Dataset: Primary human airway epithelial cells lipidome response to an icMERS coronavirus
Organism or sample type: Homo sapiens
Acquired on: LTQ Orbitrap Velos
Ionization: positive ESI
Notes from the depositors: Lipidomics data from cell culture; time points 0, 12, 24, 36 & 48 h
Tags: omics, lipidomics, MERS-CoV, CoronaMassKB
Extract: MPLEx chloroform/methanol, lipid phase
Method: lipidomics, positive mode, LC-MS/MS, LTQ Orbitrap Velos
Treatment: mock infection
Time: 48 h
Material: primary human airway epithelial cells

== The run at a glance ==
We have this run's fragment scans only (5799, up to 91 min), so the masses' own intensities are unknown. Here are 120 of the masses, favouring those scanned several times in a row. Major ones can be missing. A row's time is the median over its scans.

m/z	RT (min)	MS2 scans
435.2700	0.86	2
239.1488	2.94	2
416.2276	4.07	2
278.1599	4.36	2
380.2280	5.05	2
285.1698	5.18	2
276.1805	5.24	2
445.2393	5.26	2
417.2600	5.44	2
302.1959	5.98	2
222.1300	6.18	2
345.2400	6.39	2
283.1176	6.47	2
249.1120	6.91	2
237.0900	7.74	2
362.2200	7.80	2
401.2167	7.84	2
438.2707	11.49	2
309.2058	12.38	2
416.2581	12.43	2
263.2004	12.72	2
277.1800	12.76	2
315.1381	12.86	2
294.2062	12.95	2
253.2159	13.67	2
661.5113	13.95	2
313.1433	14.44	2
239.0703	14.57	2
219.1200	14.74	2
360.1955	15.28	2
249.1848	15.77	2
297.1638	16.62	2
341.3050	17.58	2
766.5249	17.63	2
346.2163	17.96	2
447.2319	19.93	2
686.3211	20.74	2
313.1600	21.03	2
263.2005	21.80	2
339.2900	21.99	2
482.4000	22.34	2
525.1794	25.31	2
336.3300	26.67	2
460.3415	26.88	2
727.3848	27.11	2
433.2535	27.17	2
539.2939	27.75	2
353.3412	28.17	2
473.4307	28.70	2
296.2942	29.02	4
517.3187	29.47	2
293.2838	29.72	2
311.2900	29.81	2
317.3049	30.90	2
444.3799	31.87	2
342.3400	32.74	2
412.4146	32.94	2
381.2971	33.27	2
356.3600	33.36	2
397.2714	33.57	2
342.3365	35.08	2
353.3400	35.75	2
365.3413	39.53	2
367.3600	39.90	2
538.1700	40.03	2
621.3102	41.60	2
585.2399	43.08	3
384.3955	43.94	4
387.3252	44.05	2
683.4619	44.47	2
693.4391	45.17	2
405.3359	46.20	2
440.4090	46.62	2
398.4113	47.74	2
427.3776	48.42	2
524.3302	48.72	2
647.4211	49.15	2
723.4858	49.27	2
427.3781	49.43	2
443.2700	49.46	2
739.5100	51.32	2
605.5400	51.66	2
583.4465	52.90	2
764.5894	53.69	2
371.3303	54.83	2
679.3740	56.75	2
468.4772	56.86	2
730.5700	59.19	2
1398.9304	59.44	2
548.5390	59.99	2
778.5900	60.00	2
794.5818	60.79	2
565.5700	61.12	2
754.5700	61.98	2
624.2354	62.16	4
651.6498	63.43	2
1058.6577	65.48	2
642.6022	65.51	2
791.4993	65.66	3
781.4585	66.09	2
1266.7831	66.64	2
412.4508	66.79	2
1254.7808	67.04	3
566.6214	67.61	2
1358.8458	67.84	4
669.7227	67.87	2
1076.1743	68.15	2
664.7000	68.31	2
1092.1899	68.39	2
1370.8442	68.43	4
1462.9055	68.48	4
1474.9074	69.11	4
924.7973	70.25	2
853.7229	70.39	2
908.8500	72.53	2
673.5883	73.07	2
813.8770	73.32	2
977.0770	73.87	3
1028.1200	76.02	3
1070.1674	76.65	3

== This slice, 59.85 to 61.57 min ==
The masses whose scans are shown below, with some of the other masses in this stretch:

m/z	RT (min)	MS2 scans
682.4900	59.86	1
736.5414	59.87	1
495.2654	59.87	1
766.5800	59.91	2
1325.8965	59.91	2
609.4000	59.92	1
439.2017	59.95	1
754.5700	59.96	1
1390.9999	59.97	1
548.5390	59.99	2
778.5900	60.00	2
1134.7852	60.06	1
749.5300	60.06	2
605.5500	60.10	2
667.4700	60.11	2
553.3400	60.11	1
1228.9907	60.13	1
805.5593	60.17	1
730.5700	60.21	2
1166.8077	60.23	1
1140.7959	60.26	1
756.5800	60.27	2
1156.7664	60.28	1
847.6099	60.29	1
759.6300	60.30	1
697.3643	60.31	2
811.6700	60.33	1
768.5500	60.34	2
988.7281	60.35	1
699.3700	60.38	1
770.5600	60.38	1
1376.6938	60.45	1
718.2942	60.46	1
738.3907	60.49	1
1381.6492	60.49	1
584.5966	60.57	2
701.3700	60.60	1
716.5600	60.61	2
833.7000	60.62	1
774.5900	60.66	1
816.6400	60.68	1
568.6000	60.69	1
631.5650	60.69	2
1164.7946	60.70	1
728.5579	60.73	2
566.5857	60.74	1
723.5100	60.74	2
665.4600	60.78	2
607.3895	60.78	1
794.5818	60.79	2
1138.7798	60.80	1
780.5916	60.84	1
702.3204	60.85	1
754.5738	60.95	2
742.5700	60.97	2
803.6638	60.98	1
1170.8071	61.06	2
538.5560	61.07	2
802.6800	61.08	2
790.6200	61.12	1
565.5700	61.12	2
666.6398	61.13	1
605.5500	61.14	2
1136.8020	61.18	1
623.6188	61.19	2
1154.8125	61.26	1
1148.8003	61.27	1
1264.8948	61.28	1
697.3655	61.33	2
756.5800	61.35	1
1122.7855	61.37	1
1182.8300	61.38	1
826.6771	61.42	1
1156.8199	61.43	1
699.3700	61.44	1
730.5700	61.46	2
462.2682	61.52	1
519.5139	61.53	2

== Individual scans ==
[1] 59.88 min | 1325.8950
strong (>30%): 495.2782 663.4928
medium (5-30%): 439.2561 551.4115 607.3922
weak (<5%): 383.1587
The ion is C84H127O8P2+. This ion alone may not settle the call. Some main peaks are unassigned, so the spectrum may be mixed.

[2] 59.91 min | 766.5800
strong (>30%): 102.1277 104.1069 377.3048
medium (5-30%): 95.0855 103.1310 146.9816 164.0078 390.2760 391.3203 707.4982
Fragments with one fitting formula: 104.1069 C5H14NO+, 102.1277 C6H16N+, 95.0855 C7H11+. No formula scored well. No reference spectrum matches.

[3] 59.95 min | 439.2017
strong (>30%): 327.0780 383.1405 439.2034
Likely formula C26H31O4P ([M+H]+, ion C26H32O4P+). Estimated probability 0.78.
Peak assignments:
- 327.0780 C18H16O4P+ (C8H16 lost)
- 383.1405 C22H24O4P+ (C4H8 lost)
- 439.2034 C26H32O4P+ precursor

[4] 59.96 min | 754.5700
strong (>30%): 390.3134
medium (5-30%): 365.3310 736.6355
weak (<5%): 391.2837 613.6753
Candidate ion formulas, none certain: C43H81NO7P+, score 0.27. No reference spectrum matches.

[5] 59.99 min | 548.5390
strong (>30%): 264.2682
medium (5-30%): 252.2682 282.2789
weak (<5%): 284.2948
Cer 18:1;O2/18:0, C36H71NO3, [M+H-H2O]+; ceramide by its class-specific fragments.
Peak assignments:
- 252.2682 C17H34N+
- 264.2682 C18H34N+
- 282.2789 C18H36NO+

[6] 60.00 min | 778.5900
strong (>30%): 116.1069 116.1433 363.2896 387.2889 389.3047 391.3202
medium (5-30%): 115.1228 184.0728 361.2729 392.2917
Fragments with one fitting formula: 116.1433 C7H18N+, 116.1069 C6H14NO+, 115.1228 C6H15N2+. No formula scored well. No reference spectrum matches.

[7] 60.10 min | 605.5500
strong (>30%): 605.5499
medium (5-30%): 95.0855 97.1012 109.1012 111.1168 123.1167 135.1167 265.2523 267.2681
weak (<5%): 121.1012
The ion is C39H73O4+. Estimated probability 0.96.
Peak assignments:
- 95.0855 C7H11+
- 97.1012 C7H13+
- 109.1012 C8H13+
- 111.1168 C8H15+
- 121.1012 C9H13+
- 123.1167 C9H15+
- 135.1167 C10H15+
- 265.2523 C18H33O+
- 267.2681 C18H35O+
- 605.5499 C39H73O4+ precursor

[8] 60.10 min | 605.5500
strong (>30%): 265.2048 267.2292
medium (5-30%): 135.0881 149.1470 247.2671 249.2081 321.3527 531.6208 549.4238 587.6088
The ion is C39H73O4+. This scan alone may not settle the call.

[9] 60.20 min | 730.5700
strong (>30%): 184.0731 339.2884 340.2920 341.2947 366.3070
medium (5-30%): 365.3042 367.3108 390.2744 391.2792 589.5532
Formula only (level 4): ion C41H81NO7P+; adduct uncertain.
Peak assignments:
- 184.0731 C5H15NO4P+
- 339.2884 C21H39O3+
- 365.3042 C23H41O3+
- 390.2744 C20H41NO4P+
- 589.5532 C39H73O3+ (C2H8NO4P lost)

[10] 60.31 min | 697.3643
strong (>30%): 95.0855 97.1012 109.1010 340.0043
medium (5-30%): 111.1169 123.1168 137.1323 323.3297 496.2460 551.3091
Neutral losses: C6H10O4 to 551.3091. Fragments with one fitting formula: 137.1323 C10H17+, 123.1168 C9H15+, 111.1169 C8H15+, 109.1010 C8H13+, 97.1012 C7H13+, 95.0855 C7H11+. No formula scored well. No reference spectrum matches.

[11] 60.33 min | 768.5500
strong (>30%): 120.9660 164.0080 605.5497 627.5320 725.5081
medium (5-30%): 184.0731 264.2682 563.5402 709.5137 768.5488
The ion is C41H80NNaO8P+. Estimated probability 0.97.
Peak assignments:
- 164.0080 C2H8NNaO4P+
- 264.2682 C18H34N+
- 563.5402 C37H71O3+
- 627.5320 C39H72NaO4+ (C2H8NO4P lost)
- 725.5081 C39H75NaO8P+ (C2H5N lost)
- 768.5488 C41H80NNaO8P+ precursor

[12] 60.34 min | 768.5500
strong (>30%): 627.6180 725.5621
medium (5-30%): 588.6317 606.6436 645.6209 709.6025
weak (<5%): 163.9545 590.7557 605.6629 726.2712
The ion is C41H80NNaO8P+. This scan alone may not settle the call. Some main peaks are unassigned, so the spectrum may be mixed.

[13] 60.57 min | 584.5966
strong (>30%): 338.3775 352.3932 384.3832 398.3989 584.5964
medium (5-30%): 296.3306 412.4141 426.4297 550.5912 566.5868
Tentative composition C37H78NO3+. Estimated probability 0.77.
Peak assignments:
- 296.3306 C20H42N+
- 338.3775 C23H48N+
- 352.3932 C24H50N+
- 384.3832 C24H50NO2+
- 398.3989 C25H52NO2+ (C12H26O lost)
- 412.4141 C26H54NO2+ (C11H24O lost)
- 426.4297 C27H56NO2+ (C10H22O lost)
- 566.5868 C37H76NO2+ (H2O lost)
- 584.5964 C37H78NO3+ precursor

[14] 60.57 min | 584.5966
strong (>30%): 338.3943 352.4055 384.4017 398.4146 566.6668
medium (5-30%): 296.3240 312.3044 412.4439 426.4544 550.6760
Tentative composition C37H78NO3+. This scan alone may not settle the call. Some main peaks are unassigned, so the spectrum may be mixed.

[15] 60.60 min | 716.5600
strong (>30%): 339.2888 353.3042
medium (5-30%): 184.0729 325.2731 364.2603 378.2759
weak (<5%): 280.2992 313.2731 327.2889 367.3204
Likely formula C40H78NO7P ([M+H]+, ion C40H79NO7P+). Estimated probability 1.00. Class: Glycerophospholipids.
Peak assignments:
- 184.0729 C5H15NO4P+
- 280.2992 C19H38N+
- 313.2731 C19H37O3+
- 325.2731 C20H37O3+
- 339.2888 C21H39O3+
- 353.3042 C22H41O3+
- 364.2603 C18H39NO4P+
- 378.2759 C19H41NO4P+

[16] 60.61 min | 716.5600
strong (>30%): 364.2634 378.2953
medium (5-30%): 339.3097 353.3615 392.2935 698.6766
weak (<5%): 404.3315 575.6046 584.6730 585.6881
The ion is C40H79NO7P+. This scan alone may not settle the call.

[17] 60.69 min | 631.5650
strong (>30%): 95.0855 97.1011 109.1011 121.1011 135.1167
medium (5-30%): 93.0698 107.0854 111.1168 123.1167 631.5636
Tentative composition C41H75O4+.
Peak assignments:
- 93.0698 C7H9+
- 95.0855 C7H11+
- 97.1011 C7H13+
- 107.0854 C8H11+
- 109.1011 C8H13+
- 111.1168 C8H15+
- 121.1011 C9H13+
- 123.1167 C9H15+
- 135.1167 C10H15+
- 631.5636 C41H75O4+ precursor

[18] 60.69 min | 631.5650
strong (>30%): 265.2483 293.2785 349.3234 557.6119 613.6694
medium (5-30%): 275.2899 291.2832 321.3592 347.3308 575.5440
Tentative composition C41H75O4+. Some main peaks are unassigned, so the spectrum may be mixed.

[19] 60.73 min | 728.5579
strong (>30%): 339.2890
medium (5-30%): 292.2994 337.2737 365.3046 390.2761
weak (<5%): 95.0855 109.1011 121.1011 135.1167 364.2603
Likely formula C41H78NO7P ([M+H]+, ion C41H79NO7P+). Estimated probability 0.99.
Peak assignments:
- 292.2994 C20H38N+
- 337.2737 C21H37O3+
- 339.2890 C21H39O3+
- 364.2603 C18H39NO4P+
- 365.3046 C23H41O3+
- 390.2761 C20H41NO4P+

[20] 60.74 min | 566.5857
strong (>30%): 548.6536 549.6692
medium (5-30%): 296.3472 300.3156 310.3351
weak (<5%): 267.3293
The ion is C37H76NO2+. This scan alone may not settle the call.

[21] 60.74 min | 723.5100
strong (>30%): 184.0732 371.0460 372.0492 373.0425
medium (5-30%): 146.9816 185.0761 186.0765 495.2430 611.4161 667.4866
No formula scored well. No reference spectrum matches.

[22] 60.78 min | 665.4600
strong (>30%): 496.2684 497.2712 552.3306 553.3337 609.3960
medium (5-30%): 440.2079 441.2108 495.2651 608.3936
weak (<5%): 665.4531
Tentative composition C42H64O4P+. The selected precursor is its M+2 isotope peak.

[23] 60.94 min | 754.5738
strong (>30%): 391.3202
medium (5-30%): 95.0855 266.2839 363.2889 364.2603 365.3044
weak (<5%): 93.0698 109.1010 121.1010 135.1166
The ion is C43H81NO7P+. Estimated probability 1.00.
Peak assignments:
- 95.0855 C7H11+
- 109.1010 C8H13+
- 266.2839 C18H36N+
- 363.2889 C23H39O3+
- 364.2603 C18H39NO4P+
- 365.3044 C23H41O3+
- 391.3202 C25H43O3+

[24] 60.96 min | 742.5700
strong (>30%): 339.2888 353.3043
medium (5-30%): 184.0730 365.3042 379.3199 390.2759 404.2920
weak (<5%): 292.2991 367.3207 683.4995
Tentative composition C42H81NO7P+.
Peak assignments:
- 184.0730 C5H15NO4P+
- 339.2888 C21H39O3+
- 353.3043 C22H41O3+
- 365.3042 C23H41O3+
- 367.3207 C23H43O3+
- 379.3199 C24H43O3+
- 390.2759 C20H41NO4P+
- 404.2920 C21H43NO4P+
- 683.4995 C39H72O7P+ (C3H9N lost)

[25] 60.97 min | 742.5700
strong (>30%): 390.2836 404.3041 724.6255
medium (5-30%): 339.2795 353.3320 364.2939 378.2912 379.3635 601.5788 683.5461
The ion is C42H81NO7P+. This scan alone may not settle the call.

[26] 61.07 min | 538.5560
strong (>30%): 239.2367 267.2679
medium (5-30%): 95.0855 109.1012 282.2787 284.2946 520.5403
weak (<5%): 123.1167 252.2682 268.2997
The ion is C35H72NO2+. Estimated probability 0.93.
Peak assignments:
- 95.0855 C7H11+
- 109.1012 C8H13+
- 123.1167 C9H15+
- 239.2367 C16H31O+
- 252.2682 C17H34N+
- 267.2679 C18H35O+
- 268.2997 C18H38N+
- 282.2787 C18H36NO+
- 284.2946 C18H38NO+

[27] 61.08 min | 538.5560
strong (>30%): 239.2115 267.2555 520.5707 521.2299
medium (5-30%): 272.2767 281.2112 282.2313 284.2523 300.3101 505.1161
Tentative composition C35H72NO2+. Some main peaks are unassigned, so the spectrum may be mixed.

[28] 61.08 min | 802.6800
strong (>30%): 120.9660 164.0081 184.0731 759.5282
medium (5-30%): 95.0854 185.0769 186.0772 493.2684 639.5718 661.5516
Fragments with one fitting formula: 95.0854 C7H11+. No formula scored well. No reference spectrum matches.

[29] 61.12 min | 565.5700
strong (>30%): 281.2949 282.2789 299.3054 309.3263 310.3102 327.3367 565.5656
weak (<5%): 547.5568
Likely N-[2-(hexadecanoylamino)ethyl]octadecanamide, CCCCCCCCCCCCCCCCCC(=O)NCCNC(=O)CCCCCCCCCCCCCCC or a close isomer (C36H72N2O2, [M+H]+). Estimated probability 0.73.
Peak assignments:
- 281.2949 C18H37N2+
- 282.2789 C18H36NO+
- 299.3054 C18H39N2O+
- 309.3263 C20H41N2+
- 310.3102 C20H40NO+
- 327.3367 C20H43N2O+
- 547.5568 C36H71N2O+ (H2O lost)
- 565.5656 C36H73N2O2+ precursor

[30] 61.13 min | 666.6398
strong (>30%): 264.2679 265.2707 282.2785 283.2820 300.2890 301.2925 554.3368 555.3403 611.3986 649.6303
The ion is C42H84NO4+. Some main peaks are unassigned, so the spectrum may be mixed.

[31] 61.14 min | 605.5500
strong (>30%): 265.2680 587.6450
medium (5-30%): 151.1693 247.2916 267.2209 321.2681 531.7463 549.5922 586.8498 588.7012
Tentative composition C39H73O4+.

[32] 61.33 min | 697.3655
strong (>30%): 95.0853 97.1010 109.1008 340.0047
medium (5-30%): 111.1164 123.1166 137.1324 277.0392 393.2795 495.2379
Fragments with one fitting formula: 137.1324 C10H17+, 123.1166 C9H15+, 111.1164 C8H15+, 109.1008 C8H13+, 97.1010 C7H13+, 95.0853 C7H11+. Candidate ion formulas, none certain: C36H54N2NaO10+, score 0.13. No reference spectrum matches.

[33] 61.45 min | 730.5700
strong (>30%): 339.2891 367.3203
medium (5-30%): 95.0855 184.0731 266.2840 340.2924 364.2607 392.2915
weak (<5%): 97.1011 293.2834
The ion is C41H81NO7P+. Estimated probability 0.99.
Peak assignments:
- 95.0855 C7H11+
- 97.1011 C7H13+
- 184.0731 C5H15NO4P+
- 266.2840 C18H36N+
- 293.2834 C20H37O+
- 339.2891 C21H39O3+
- 364.2607 C18H39NO4P+
- 367.3203 C23H43O3+
- 392.2915 C20H43NO4P+

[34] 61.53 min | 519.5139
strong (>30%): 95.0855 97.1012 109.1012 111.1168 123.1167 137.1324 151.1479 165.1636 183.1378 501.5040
Tentative composition C35H67O2+. Estimated probability 0.81.
Peak assignments:
- 95.0855 C7H11+
- 97.1012 C7H13+
- 109.1012 C8H13+
- 111.1168 C8H15+
- 123.1167 C9H15+
- 137.1324 C10H17+
- 151.1479 C11H19+
- 165.1636 C12H21+
- 183.1378 C11H19O2+
- 501.5040 C35H65O+ (H2O lost)

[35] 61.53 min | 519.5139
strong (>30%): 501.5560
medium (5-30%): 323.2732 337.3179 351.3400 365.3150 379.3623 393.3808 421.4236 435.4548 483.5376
Tentative composition C35H67O2+. This scan alone may not settle the call. Some main peaks are unassigned, so the spectrum may be mixed.

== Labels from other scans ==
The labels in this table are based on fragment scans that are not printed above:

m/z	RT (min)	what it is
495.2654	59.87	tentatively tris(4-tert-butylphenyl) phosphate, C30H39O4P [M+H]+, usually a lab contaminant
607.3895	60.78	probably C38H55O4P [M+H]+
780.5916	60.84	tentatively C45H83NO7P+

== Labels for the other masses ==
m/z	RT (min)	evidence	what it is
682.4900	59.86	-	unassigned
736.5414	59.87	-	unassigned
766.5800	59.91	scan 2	unassigned
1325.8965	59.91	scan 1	probably C84H127O8P2+ (the spectrum may be mixed)
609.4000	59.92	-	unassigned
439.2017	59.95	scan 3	probably C26H31O4P [M+H]+
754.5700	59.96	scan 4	unassigned
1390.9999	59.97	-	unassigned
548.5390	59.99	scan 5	Cer 18:1;O2/18:0, C36H71NO3 [M+H-H2O]+
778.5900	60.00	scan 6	unassigned
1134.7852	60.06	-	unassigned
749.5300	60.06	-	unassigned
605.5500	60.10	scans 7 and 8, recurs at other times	C39H73O4+ (perhaps background, or a peak's tail)
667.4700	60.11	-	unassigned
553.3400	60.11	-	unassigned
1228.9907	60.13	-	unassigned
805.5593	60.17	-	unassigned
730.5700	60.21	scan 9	C41H81NO7P+
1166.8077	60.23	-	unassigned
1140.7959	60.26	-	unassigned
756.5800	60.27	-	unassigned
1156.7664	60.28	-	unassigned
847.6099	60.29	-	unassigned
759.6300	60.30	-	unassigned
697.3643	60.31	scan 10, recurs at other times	unassigned (perhaps background, or a peak's tail)
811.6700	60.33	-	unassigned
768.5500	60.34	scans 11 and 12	C41H80NNaO8P+
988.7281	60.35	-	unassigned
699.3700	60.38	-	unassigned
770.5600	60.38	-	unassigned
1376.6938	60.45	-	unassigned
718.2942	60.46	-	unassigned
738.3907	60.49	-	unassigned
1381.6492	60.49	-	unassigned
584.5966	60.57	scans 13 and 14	tentatively C37H78NO3+
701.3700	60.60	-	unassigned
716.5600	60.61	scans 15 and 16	probably C40H78NO7P [M+H]+
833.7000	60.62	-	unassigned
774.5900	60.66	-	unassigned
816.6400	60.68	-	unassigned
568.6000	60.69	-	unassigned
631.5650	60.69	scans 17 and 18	tentatively C41H75O4+
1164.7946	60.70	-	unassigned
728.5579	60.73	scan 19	probably C41H78NO7P [M+H]+
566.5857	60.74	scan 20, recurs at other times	probably C37H76NO2+ (perhaps background, or a peak's tail)
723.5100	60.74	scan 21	unassigned
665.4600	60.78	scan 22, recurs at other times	perhaps an isotope peak of C42H64O4P+ (perhaps background, or a peak's tail)
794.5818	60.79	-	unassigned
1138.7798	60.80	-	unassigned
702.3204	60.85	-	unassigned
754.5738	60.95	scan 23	C43H81NO7P+
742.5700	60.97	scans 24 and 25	tentatively C42H81NO7P+
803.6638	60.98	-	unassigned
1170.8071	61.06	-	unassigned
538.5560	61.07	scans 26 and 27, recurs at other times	C35H72NO2+ (perhaps background, or a peak's tail)
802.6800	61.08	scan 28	unassigned
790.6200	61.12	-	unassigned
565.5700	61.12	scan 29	likely N-[2-(hexadecanoylamino)ethyl]octadecanamide or an isomer, C36H72N2O2 [M+H]+, usually a lab contaminant
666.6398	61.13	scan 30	probably C42H84NO4+ (the spectrum may be mixed)
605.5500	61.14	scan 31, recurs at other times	tentatively C39H73O4+ (perhaps background, or a peak's tail)
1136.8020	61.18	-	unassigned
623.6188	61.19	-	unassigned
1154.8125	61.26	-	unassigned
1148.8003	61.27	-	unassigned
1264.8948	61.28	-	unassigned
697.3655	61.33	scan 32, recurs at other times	unassigned (perhaps background, or a peak's tail)
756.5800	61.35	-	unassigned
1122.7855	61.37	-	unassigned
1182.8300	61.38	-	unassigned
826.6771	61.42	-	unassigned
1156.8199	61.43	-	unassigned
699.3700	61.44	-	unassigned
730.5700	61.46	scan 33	C41H81NO7P+
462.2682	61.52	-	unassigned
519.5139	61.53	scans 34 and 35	tentatively C35H67O2+